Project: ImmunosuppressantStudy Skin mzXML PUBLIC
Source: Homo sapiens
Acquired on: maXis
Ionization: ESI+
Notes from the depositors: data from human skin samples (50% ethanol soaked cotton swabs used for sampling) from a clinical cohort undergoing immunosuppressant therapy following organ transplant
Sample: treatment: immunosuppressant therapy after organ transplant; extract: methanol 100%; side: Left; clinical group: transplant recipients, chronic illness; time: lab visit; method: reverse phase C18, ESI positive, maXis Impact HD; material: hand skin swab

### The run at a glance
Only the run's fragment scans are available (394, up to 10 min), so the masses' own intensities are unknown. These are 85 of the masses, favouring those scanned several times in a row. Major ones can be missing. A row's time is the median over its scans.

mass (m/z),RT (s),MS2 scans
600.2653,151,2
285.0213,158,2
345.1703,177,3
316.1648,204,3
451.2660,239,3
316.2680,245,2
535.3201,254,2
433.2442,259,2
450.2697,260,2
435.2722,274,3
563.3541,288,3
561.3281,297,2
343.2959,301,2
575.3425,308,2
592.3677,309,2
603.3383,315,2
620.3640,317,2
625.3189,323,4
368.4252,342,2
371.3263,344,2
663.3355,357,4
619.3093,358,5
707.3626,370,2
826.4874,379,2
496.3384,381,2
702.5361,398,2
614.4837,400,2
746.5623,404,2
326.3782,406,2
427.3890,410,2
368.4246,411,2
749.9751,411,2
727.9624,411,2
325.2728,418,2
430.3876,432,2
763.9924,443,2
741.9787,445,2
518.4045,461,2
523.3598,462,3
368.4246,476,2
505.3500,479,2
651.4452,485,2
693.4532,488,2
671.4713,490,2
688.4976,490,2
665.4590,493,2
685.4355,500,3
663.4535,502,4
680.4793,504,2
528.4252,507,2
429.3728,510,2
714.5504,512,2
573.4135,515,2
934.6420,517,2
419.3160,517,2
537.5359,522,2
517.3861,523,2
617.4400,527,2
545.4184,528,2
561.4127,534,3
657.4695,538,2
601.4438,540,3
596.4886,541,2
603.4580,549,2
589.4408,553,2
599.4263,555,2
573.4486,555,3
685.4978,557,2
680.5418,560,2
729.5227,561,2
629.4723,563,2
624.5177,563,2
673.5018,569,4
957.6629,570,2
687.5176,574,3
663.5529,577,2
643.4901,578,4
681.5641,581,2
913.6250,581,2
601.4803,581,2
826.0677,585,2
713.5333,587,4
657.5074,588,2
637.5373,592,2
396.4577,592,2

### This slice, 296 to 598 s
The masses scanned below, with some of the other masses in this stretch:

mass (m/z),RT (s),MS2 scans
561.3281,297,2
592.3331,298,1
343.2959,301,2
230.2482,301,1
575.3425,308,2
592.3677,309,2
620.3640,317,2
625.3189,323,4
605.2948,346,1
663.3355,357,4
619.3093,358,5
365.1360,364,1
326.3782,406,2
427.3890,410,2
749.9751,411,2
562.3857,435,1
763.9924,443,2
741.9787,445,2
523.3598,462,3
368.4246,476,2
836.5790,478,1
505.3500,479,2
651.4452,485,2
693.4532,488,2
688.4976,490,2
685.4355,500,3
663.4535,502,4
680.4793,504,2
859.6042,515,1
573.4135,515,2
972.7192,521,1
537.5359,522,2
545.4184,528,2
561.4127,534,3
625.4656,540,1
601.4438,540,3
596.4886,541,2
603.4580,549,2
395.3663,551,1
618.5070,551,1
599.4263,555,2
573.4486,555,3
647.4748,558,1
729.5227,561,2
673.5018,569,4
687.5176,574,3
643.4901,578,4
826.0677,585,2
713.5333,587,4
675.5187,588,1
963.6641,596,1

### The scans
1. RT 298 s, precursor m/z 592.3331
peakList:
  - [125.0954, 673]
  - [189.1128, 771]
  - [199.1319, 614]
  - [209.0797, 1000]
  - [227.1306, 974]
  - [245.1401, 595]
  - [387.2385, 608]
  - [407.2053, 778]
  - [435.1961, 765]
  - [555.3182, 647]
Best ion formula, uncertain: C28H50NO12+. This ion alone may not settle the call.
Peaks:
125.0954 C8H13O+
189.1128 C9H17O4+
199.1319 C11H19O3+
209.0797 C11H13O4+
227.1306 C15H17NO+•
245.1401 C15H19NO2+•
387.2385 C20H35O7+

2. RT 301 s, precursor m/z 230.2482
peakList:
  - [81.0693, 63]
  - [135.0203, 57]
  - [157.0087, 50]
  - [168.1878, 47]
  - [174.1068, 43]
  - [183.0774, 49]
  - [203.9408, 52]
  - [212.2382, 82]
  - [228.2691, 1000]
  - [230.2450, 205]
Best ion formula, uncertain: C14H32NO+. Some main peaks are unassigned, so the spectrum may be mixed.

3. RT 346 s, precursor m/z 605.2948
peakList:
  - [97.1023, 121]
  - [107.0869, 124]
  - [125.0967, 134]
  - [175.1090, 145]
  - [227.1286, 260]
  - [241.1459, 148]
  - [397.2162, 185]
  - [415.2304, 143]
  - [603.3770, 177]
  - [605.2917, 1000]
Low-mass fragments fit 125.0967 C8H13O+.

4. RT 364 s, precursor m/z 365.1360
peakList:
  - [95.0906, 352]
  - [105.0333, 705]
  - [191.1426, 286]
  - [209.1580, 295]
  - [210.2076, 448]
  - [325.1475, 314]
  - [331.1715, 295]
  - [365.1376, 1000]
The ion is C20H22NaO5+. This ion alone may not settle the call.

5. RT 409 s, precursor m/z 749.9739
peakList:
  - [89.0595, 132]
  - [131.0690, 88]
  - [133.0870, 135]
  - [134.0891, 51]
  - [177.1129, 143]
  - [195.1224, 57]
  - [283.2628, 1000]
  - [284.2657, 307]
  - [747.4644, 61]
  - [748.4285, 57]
Low-mass fragments fit 133.0870 C6H13O3+, 89.0595 C4H9O2+.

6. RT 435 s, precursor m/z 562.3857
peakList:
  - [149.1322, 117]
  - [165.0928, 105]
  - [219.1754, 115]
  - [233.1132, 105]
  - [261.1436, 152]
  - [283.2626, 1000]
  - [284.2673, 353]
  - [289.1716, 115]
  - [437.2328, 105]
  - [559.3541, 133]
Low-mass fragments fit 149.1322 C11H17+.

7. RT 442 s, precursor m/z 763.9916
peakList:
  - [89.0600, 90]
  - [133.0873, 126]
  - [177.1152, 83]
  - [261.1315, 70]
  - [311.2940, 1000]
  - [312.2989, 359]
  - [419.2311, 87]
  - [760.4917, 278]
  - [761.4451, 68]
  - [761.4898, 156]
Low-mass fragments fit 89.0600 C4H9O2+.

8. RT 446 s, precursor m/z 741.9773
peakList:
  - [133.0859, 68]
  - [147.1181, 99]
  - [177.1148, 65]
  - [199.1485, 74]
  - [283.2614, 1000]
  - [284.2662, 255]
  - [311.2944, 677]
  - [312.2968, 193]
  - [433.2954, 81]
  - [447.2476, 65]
Unknown.

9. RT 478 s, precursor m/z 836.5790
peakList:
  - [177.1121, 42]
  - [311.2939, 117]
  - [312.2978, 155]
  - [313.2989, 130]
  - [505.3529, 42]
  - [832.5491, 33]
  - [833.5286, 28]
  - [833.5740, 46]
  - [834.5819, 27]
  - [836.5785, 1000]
Unknown.

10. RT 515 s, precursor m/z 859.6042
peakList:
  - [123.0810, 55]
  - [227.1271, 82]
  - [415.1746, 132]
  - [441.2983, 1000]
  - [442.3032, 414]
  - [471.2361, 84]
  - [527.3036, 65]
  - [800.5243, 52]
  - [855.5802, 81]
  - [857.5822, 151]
The ion is C52H84NaO8+. A better scan would help confirm this.
Peaks:
123.0810 C8H11O+
227.1271 C12H19O4+
527.3036 C31H43O7+

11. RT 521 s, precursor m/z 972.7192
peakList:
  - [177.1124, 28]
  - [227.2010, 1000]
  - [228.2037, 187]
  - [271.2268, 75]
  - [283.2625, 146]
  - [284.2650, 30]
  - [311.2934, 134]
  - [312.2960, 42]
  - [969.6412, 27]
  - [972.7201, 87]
C50H102NO16+; most likely C50H98O16 as [M+NH4]+. No structure assigned. Likely class: Glycerolipids. A better scan would help confirm this.
Peaks:
227.2010 C14H27O2+
271.2268 C16H31O3+
283.2625 C18H35O2+
311.2934 C20H39O2+
972.7201 precursor

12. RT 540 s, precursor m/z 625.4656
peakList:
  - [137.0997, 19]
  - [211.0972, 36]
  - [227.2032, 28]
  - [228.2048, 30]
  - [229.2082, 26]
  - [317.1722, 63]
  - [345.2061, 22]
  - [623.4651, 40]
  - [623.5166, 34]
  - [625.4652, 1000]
Best ion formula, uncertain: C34H66NaO8+. This ion alone may not settle the call.

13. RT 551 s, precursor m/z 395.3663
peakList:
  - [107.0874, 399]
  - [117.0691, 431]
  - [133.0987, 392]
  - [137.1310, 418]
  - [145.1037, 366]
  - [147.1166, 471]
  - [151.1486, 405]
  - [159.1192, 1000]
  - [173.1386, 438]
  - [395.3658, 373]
Best ion formula, uncertain: C29H47+. Some main peaks are unassigned, so the spectrum may be mixed.

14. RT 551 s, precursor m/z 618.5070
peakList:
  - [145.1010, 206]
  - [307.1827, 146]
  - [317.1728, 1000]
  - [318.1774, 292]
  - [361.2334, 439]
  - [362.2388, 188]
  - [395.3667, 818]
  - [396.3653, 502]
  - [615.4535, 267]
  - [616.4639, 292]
Best ion formula, uncertain: C38H68NO5+. A better scan would help confirm this.
Peaks:
145.1010 C11H13+
317.1728 C19H25O4+
395.3667 C29H47+
396.3653 C28H46N+

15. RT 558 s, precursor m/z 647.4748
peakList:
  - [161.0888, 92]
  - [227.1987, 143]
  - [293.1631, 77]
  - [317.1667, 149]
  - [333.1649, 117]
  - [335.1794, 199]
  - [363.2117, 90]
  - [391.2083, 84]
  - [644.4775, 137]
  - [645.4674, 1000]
No confident match or formula.

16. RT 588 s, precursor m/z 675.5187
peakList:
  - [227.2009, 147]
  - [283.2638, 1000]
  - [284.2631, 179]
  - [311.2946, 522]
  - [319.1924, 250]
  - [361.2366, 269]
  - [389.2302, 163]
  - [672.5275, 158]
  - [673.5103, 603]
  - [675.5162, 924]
No annotation.

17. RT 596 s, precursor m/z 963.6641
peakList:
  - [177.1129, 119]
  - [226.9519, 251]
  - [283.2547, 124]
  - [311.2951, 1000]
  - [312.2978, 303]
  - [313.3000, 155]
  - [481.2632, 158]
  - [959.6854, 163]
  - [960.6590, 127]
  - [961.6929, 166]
Unassigned.

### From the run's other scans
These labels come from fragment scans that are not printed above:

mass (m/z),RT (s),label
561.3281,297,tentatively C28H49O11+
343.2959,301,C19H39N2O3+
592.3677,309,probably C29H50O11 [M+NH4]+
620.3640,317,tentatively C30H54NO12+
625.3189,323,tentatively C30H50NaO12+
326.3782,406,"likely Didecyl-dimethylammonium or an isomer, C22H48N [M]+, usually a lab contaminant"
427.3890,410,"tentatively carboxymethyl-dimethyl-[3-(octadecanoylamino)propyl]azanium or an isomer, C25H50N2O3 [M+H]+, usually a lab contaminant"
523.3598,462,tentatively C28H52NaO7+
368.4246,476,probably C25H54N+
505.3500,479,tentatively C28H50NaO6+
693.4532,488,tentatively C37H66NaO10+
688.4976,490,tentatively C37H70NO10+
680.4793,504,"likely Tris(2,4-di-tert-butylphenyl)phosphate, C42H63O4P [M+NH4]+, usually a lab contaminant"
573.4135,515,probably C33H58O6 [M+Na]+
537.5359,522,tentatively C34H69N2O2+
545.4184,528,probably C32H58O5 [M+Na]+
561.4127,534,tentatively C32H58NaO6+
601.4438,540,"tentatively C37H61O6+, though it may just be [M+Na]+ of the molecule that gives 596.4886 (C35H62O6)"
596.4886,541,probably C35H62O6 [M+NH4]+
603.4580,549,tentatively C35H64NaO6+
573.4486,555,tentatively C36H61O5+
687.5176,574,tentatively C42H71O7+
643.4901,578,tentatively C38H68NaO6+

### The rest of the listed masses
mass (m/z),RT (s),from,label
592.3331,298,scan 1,tentatively C28H50NO12+
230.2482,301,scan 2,tentatively C14H32NO+ (the spectrum may be mixed)
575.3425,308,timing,probably [M+H]+ of the molecule that gives 592.3677 (C29H50O11)
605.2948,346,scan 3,no label
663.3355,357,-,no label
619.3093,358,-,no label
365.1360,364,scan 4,probably C20H22NaO5+
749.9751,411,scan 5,no label
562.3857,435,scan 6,no label
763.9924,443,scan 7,no label
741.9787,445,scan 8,no label
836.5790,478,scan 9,no label
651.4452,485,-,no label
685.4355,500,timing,"probably [M+Na]+ of the molecule that gives 680.4793 (likely Tris(2,4-di-tert-butylphenyl)phosphate), usually a lab contaminant"
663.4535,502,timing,"probably [M+H]+ of the molecule that gives 680.4793 (likely Tris(2,4-di-tert-butylphenyl)phosphate), usually a lab contaminant"
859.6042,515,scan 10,probably C52H84NaO8+
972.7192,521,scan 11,probably C50H98O16 [M+NH4]+
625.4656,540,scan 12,tentatively C34H66NaO8+
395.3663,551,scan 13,tentatively C29H47+ (the spectrum may be mixed)
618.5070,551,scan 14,tentatively C38H68NO5+
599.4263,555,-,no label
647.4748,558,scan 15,no label
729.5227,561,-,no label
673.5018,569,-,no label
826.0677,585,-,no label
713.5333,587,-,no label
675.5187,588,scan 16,no label
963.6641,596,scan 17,no label

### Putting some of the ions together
- At 309 s, 2 masses probably come from one molecule, C29H50O11: 592.3677 [M+NH4]+ and 575.3425 [M+H]+.
- At 504 s, 3 masses probably come from one molecule, likely Tris(2,4-di-tert-butylphenyl)phosphate (C42H63O4P), usually a lab contaminant: 680.4793 [M+NH4]+, 663.4535 [M+H]+ and 685.4355 [M+Na]+.